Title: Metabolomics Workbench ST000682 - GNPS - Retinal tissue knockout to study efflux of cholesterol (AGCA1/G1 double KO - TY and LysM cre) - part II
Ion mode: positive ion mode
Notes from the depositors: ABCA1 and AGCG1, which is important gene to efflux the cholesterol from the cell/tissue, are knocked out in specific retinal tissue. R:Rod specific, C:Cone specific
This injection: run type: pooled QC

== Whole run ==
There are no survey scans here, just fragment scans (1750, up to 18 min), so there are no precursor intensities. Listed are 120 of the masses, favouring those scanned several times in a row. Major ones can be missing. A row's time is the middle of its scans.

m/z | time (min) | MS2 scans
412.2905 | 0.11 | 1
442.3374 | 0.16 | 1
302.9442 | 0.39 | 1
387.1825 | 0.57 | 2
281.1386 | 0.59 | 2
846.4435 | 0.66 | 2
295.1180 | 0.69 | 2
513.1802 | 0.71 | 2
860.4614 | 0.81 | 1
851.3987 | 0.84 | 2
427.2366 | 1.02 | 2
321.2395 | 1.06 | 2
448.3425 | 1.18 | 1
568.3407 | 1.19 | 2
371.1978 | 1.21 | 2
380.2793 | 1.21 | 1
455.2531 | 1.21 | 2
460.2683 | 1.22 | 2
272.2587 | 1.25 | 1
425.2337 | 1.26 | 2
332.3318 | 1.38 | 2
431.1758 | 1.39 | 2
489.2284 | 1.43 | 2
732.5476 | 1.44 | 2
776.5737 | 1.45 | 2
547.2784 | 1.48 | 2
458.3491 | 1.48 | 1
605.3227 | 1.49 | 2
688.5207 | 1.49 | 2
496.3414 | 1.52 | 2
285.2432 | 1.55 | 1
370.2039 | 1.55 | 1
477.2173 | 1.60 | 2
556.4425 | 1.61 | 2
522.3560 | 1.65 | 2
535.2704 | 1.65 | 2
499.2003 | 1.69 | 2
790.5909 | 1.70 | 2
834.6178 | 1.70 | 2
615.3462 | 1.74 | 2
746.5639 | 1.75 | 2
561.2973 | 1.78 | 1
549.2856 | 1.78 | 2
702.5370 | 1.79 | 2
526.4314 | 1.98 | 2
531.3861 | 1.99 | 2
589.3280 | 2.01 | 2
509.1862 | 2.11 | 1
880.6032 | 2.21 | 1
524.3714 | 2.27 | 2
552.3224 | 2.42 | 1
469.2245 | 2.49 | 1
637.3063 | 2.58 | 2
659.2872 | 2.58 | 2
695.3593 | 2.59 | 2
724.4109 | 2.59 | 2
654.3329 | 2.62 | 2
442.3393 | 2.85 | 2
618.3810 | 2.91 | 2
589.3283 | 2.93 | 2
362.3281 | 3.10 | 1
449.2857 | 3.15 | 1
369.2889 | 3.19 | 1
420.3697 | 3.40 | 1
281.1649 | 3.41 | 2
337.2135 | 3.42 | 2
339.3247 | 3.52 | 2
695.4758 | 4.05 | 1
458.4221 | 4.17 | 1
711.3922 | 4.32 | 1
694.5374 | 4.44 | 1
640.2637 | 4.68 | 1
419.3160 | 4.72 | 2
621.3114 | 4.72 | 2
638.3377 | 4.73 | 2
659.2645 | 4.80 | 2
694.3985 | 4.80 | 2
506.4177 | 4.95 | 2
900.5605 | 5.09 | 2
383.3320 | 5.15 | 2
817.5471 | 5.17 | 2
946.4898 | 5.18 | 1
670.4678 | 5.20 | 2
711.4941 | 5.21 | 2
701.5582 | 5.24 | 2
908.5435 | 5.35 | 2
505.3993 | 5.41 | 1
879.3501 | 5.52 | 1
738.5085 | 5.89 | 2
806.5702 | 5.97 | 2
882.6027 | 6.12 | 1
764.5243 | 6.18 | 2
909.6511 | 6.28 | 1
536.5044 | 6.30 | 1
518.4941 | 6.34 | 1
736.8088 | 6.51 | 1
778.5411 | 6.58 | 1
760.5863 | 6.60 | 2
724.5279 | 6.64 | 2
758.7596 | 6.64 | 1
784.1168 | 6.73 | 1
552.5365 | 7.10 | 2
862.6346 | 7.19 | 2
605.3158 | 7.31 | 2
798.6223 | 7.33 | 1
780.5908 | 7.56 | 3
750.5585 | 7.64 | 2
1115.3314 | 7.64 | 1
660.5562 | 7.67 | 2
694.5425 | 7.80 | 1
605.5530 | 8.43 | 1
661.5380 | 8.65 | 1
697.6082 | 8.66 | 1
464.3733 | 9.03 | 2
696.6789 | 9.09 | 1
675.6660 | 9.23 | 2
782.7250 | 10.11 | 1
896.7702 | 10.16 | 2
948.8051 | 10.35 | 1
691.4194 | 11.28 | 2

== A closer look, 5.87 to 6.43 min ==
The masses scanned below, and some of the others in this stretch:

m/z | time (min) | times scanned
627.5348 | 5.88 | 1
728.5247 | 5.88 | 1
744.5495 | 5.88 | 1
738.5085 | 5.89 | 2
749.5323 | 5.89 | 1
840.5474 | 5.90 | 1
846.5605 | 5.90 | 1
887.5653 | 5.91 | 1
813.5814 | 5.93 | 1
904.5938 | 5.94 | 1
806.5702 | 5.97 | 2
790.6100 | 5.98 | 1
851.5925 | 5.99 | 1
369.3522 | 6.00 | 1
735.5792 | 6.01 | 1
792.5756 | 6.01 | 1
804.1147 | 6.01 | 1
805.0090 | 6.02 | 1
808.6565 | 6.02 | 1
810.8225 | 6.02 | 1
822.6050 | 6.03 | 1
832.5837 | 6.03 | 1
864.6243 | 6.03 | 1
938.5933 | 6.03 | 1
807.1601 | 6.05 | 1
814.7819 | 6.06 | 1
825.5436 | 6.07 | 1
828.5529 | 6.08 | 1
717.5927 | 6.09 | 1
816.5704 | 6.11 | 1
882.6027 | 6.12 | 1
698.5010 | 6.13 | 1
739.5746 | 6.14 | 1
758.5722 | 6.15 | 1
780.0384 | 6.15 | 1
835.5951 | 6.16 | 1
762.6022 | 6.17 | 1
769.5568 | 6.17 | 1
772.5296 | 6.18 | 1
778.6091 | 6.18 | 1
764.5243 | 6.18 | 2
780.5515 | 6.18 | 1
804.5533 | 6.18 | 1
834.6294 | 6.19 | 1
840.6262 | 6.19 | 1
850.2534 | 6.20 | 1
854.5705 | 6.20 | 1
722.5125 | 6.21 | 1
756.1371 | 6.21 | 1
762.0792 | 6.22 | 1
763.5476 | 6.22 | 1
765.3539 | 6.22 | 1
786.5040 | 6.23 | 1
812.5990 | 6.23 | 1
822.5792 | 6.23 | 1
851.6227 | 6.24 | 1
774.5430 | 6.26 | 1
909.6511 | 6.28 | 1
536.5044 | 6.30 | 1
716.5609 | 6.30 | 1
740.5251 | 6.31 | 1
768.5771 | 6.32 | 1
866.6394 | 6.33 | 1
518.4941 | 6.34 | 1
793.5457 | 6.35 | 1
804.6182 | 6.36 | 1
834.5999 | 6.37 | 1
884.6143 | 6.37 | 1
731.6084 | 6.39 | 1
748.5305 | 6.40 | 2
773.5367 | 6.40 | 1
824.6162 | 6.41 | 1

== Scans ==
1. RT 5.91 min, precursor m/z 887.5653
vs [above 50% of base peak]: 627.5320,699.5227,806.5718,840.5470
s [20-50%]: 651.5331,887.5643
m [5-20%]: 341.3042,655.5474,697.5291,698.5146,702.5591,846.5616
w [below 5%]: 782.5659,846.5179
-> A weak lead: PI 38:4, C47H83O13P, [M+H]+. (p = 0.58).
Peaks: 341.3042 C21H41O3+; 627.5320 C41H71O4+; 697.5291 C44H74O4P+; 840.5470 C46H81O11P+•; 846.5616 C45H83O12P+•; 887.5643 precursor

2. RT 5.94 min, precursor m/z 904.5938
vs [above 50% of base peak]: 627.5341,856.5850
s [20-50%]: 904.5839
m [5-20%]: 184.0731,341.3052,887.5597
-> Elutes with scan 1, and the two masses fit one molecule, C47H83O13P, as [M+H]+ there and [M+NH4]+ here. That would make the ion C47H87NO13P+.
Peaks: 184.0731 C5H15NO4P+; 341.3052 C21H41O3+; 627.5341 C41H71O4+; 887.5597 C47H84O13P+ (loss of NH3); 904.5839 precursor

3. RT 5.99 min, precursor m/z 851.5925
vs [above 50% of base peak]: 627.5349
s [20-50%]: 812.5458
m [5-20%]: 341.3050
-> Probably SQDG 36:0, C45H86O12S, as [M+H]+. (p = 0.70).
Peaks: 341.3050 C21H41O3+; 627.5349 C38H75O4S+

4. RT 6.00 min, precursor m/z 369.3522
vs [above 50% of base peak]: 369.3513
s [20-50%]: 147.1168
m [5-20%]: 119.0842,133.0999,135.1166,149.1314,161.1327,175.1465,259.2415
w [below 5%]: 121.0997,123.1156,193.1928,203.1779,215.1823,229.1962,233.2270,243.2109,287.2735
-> Ion formula C27H45+; adduct and structure open. (p = 1.00). Likely class: Steroids and steroid derivatives.
Peaks: 135.1166 C10H15+; 147.1168 C11H15+; 149.1314 C11H17+; 161.1327 C12H17+; 203.1779 C15H23+; 229.1962 C17H25+; 233.2270 C17H29+; 243.2109 C18H27+; 259.2415 C19H31+; 287.2735 C21H35+ (loss of C6H10); 369.3513 precursor

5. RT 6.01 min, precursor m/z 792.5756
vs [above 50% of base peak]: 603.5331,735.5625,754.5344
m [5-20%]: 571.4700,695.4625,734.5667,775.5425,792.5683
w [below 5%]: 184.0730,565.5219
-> Ion formula C42H83NO10P+; adduct and structure open.

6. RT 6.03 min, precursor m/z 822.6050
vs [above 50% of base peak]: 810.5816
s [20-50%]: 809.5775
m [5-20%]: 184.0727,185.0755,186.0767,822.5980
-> Ion formula probably C47H85NO8P+. This scan alone may not settle the call. Some main peaks are unassigned, so the spectrum may be mixed.

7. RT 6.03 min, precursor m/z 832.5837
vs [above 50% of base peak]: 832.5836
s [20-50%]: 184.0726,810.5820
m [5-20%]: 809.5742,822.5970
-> Lipid: PC 40:7 (C48H82NO8P, [M+H]+). Sum composition; the individual chains are not resolved.
Peaks: 184.0726 C5H15NO4P+; 832.5836 precursor

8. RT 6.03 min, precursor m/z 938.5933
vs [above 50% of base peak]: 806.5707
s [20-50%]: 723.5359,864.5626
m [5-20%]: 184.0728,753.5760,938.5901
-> A weak lead: PS 48:11, C54H84NO10P, [M+H]+. (p = 0.65).
Peaks: 184.0728 C5H15NO4P+; 938.5901 precursor

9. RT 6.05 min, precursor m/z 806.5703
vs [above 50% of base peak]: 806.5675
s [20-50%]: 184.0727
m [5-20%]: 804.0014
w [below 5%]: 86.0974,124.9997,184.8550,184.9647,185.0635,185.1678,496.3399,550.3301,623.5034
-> PC 38:6, C46H80NO8P, [M+H]+; phosphatidylcholine by its class-specific fragments. Sum composition; the individual chains are not resolved.
Peaks: 86.0974 C5H12N+; 124.9997 C2H6O4P+; 184.0727 C5H15NO4P+; 550.3301 C30H49NO6P+; 806.5675 precursor

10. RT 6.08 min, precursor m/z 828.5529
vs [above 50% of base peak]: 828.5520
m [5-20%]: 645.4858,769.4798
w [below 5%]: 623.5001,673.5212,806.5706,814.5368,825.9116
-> C46H80NNaO8P+; most likely C46H80NO8P as [M+Na]+. No structure assigned. (p = 0.91). Likely class: Glycerophospholipids.
Peaks: 673.5212 C45H69O4+; 769.4798 C43H71NaO8P+ (loss of C3H9N); 814.5368 C45H78NNaO8P+ (loss of CH2); 828.5520 precursor

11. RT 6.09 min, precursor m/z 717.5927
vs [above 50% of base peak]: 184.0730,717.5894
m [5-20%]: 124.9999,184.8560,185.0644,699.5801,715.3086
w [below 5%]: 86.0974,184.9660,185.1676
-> Lipid: SM 35:1;O2 (C40H81N2O6P, [M+H]+). Only the total of carbons and double bonds is known.
Peaks: 124.9999 C2H6O4P+; 184.0730 C5H15NO4P+; 699.5801 C40H80N2O5P+ (loss of H2O); 717.5894 precursor

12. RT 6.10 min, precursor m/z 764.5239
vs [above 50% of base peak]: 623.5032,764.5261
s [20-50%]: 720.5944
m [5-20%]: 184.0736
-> Ion formula C43H75NO8P+; adduct and structure open. (p = 0.98). Likely class: Glycerophospholipids.
Peaks: 184.0736 C5H15NO4P+; 623.5032 C41H67O4+; 764.5261 precursor

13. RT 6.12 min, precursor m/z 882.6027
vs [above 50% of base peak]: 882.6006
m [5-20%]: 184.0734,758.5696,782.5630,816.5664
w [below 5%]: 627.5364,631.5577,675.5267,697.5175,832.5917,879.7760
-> PC 44:10, C52H84NO8P, [M+H]+; phosphatidylcholine by its class-specific fragments.
Peaks: 184.0734 C5H15NO4P+; 782.5630 C51H77NO3P+; 816.5664 C51H79NO5P+; 882.6006 precursor

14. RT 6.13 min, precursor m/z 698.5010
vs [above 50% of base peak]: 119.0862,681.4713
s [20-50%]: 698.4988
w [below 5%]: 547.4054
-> Ion formula probably C42H68NO7+. (p = 0.58).
Peaks: 119.0862 C9H11+; 681.4713 C42H65O7+ (loss of NH3); 698.4988 precursor
Structure candidates for C42H64O7 [M+NH4]+, most likely first: 0.14 CCCCCCCCCCCCCCCCCC(=O)OCC(O)C1OC(c2ccc(C)c(C)c2)OC2COC(c3ccc(C)c(C)c3)OC21; 0.86 not listed

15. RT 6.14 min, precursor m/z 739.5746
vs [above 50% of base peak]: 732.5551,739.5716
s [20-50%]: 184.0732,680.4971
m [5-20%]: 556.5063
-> Elutes with scan 11, and the two masses fit one molecule, C40H81N2O6P, as [M+H]+ there and [M+Na]+ here. So this ion is probably C40H81N2NaO6P+.

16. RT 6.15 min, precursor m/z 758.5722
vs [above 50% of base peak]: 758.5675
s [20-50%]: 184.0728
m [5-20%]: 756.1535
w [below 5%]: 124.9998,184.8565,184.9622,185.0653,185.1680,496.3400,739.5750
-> Lipid: PC 34:2 (C42H80NO8P, [M+H]+). Sum composition; the individual chains are not resolved.
Peaks: 124.9998 C2H6O4P+; 184.0728 C5H15NO4P+; 496.3400 C24H51NO7P+; 758.5675 precursor

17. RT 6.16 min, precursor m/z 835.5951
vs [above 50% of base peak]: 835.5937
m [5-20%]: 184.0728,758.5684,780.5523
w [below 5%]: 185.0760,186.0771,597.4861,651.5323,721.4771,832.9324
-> Ion formula probably C47H84N2O8P+. (p = 0.63).
Peaks: 184.0728 C5H15NO4P+; 721.4771 C41H70O8P+; 758.5684 C42H81NO8P+ (loss of C5H3N); 780.5523 C44H79NO8P+ (loss of C3H5N); 835.5937 precursor

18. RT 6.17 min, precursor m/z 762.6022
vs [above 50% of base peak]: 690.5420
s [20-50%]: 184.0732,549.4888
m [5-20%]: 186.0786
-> C42H85NO8P+; most likely C42H84NO8P as [M+H]+. No structure assigned. (p = 0.82). Likely class: Glycerophospholipids.
Peaks: 184.0732 C5H15NO4P+; 549.4888 C35H65O4+; 690.5420 C38H77NO7P+ (loss of C4H8O)

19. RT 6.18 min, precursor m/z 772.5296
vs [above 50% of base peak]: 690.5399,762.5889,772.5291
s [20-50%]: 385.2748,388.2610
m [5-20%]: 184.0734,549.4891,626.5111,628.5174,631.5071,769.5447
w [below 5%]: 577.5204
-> Ion formula probably C45H75NO7P+.

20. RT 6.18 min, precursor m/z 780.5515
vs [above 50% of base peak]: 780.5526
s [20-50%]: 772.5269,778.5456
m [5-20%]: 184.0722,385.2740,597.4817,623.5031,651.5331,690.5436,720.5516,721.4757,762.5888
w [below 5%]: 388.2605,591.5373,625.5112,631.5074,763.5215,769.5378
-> Appears at about the same time as scan 16, and together they fit one molecule, C42H80NO8P, as [M+H]+ there and [M+Na]+ here. So this ion is probably C42H80NNaO8P+.

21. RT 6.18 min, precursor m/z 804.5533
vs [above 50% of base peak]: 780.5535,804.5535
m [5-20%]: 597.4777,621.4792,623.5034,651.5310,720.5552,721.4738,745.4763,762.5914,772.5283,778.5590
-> C44H80NNaO8P+; most likely C44H80NO8P as [M+Na]+. No structure assigned. (p = 0.73). Likely class: Glycerophospholipids.
Peaks: 721.4738 C39H71NaO8P+ (loss of C5H9N); 745.4763 C41H71NaO8P+ (loss of C3H9N); 772.5283 C43H76NNaO7P+ (loss of CH4O); 804.5535 precursor

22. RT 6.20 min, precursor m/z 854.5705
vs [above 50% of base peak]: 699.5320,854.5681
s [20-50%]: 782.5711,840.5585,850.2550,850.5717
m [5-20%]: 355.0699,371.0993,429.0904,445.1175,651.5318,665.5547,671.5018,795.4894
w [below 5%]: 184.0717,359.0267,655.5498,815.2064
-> Ion formula probably C50H81NO8P+. This scan alone may not settle the call.

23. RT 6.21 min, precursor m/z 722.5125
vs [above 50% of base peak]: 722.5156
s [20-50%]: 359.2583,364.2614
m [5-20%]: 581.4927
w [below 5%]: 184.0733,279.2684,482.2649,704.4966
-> Ion formula C41H73NO7P+; adduct and structure open. (p = 1.00). Likely class: Glycerophospholipids.
Peaks: 184.0733 C5H15NO4P+; 279.2684 C19H35O+; 359.2583 C23H35O3+; 482.2649 C25H41NO6P+; 581.4927 C39H65O3+; 704.4966 C41H71NO6P+ (loss of H2O); 722.5156 precursor

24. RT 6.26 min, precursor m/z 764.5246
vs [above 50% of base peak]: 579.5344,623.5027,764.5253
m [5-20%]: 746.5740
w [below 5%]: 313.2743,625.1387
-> PE 38:6, C43H74NO8P, [M+H]+; phosphatidylethanolamine by its class-specific fragments. Only the total of carbons and double bonds is known.
Peaks: 313.2743 C19H37O3+; 579.5344 C37H71O4+; 623.5027 C41H67O4+; 764.5253 precursor

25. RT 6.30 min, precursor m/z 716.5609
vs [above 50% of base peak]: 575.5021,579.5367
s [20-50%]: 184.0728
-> C40H79NO7P+; most likely C40H78NO7P as [M+H]+. No structure assigned. (p = 0.79). Likely class: Glycerophospholipids.
Peaks: 184.0728 C5H15NO4P+; 575.5021 C37H67O4+; 579.5367 C37H71O4+

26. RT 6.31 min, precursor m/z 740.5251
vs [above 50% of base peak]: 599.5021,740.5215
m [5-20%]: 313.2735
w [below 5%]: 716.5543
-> phosphatidylethanolamine; PE 36:4; C41H74NO8P; [M+H]+. Only the total of carbons and double bonds is known.
Peaks: 313.2735 C19H37O3+; 599.5021 C39H67O4+; 740.5215 precursor

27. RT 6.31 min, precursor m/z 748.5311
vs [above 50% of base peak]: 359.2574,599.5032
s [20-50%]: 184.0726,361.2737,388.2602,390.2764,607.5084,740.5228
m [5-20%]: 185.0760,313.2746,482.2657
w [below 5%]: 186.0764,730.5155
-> Ion formula C43H75NO7P+; adduct and structure open. (p = 0.98). Likely class: Glycerophospholipids.
Peaks: 184.0726 C5H15NO4P+; 313.2746 C19H37O3+; 359.2574 C23H35O3+; 361.2737 C23H37O3+; 388.2602 C20H39NO4P+; 482.2657 C25H41NO6P+; 599.5032 C39H67O4+; 607.5084 C41H67O3+; 730.5155 C43H73NO6P+ (loss of H2O)

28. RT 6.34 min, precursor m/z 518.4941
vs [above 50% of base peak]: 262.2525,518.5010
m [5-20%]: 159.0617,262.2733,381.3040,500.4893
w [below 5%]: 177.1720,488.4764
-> Candidate ion formulas, none certain: C34H64NO2+ 0.12.

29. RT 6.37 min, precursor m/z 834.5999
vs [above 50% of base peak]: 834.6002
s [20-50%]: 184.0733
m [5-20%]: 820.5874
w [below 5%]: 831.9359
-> C48H85NO8P+; most likely C48H84NO8P as [M+H]+. No structure assigned. (p = 0.81). Likely class: Glycerophospholipids.
Peaks: 184.0733 C5H15NO4P+; 820.5874 C47H83NO8P+ (loss of CH2); 834.6002 precursor

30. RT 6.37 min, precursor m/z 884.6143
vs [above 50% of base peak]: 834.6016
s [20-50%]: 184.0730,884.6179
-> Ion formula probably C52H87NO8P+. This scan alone may not settle the call. (p = 0.70).
Peaks: 184.0730 C5H15NO4P+; 834.6016 C48H85NO8P+ (loss of C4H2); 884.6179 precursor

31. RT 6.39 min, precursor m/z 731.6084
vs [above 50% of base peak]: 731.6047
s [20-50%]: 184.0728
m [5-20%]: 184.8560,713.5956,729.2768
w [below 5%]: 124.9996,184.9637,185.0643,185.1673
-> [M+H]+ of SM 36:1;O2, C41H83N2O6P (rule-based lipid annotation).
Peaks: 124.9996 C2H6O4P+; 184.0728 C5H15NO4P+; 713.5956 C41H82N2O5P+ (loss of H2O); 731.6047 precursor

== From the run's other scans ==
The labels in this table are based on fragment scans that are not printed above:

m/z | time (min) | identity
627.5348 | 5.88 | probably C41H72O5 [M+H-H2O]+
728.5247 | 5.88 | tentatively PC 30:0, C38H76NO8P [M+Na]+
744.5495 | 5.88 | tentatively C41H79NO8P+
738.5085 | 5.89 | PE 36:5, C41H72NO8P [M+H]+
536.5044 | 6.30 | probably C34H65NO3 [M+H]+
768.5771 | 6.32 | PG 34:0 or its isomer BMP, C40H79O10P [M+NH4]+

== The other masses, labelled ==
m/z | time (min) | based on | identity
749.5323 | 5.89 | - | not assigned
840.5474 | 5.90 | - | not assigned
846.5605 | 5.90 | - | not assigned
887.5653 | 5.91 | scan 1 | tentatively PI 38:4, C47H83O13P [M+H]+
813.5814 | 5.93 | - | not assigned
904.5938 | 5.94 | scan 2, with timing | probably [M+NH4]+ of the molecule that gives 887.5653 (tentatively PI 38:4)
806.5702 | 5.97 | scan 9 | PC 38:6, C46H80NO8P [M+H]+
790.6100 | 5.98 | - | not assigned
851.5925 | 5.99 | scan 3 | likely SQDG 36:0, C45H86O12S [M+H]+
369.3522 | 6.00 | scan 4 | C27H45+
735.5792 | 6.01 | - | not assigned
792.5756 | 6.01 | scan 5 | probably C42H83NO10P+
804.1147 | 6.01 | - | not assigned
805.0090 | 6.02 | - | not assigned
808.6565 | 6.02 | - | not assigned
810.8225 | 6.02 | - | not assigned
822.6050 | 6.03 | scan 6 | tentatively C47H85NO8P+ (the spectrum may be mixed)
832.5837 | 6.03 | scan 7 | PC 40:7, C48H82NO8P [M+H]+
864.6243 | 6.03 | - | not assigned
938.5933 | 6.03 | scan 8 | tentatively PS 48:11, C54H84NO10P [M+H]+
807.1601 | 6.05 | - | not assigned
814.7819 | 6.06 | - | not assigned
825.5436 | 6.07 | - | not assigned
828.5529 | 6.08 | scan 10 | probably C46H80NO8P [M+Na]+
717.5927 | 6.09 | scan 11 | SM 35:1;O2, C40H81N2O6P [M+H]+
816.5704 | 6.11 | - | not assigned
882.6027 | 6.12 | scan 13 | PC 44:10, C52H84NO8P [M+H]+
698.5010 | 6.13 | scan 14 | tentatively C42H68NO7+
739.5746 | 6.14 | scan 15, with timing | probably [M+Na]+ of the molecule that gives 717.5927 (SM 35:1;O2)
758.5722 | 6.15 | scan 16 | PC 34:2, C42H80NO8P [M+H]+
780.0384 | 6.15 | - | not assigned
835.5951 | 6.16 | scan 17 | tentatively C47H84N2O8P+
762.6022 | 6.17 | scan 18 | probably C42H84NO8P [M+H]+
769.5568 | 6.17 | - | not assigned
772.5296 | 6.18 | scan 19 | tentatively C45H75NO7P+
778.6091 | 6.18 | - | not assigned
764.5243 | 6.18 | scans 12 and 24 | PE 38:6, C43H74NO8P [M+H]+
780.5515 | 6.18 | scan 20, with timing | probably [M+Na]+ of the molecule that gives 758.5722 (PC 34:2)
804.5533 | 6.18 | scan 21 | probably C44H80NO8P [M+Na]+
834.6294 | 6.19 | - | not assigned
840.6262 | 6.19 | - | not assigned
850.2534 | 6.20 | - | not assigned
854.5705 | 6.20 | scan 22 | tentatively C50H81NO8P+
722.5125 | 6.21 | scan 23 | C41H73NO7P+
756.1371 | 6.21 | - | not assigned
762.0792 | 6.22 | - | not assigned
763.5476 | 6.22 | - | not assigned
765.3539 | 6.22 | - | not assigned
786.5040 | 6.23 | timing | probably [M+Na]+ of the molecule that gives 764.5243 (PE 38:6)
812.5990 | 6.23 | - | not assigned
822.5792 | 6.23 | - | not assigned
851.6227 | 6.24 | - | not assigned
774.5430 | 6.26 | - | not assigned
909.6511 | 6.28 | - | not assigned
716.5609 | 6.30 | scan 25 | probably C40H78NO7P [M+H]+
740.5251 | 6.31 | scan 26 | PE 36:4, C41H74NO8P [M+H]+
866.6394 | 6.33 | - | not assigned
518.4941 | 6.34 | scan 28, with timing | probably [M+H-H2O]+ of the molecule that gives 536.5044 (C34H65NO3)
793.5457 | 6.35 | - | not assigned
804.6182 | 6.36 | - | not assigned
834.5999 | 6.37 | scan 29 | probably C48H84NO8P [M+H]+
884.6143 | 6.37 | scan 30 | tentatively C52H87NO8P+
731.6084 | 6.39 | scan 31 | SM 36:1;O2, C41H83N2O6P [M+H]+
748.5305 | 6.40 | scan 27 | C43H75NO7P+
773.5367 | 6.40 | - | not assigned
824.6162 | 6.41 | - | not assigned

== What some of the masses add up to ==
- At 5.91 min, 2 masses probably come from one molecule, tentatively PI 38:4 (C47H83O13P): 887.5653 [M+H]+ and 904.5938 [M+NH4]+.
- At 6.09 min, 2 masses probably come from one molecule, SM 35:1;O2 (C40H81N2O6P): 717.5927 [M+H]+ and 739.5746 [M+Na]+.
- At 6.15 min, 2 masses probably come from one molecule, PC 34:2 (C42H80NO8P): 758.5722 [M+H]+ and 780.5515 [M+Na]+.
- At 6.18 min, 2 masses probably come from one molecule, PE 38:6 (C43H74NO8P): 764.5243 [M+H]+ and 786.5040 [M+Na]+.
- At 6.30 min, 2 masses probably come from one molecule, C34H65NO3: 536.5044 [M+H]+ and 518.4941 [M+H-H2O]+.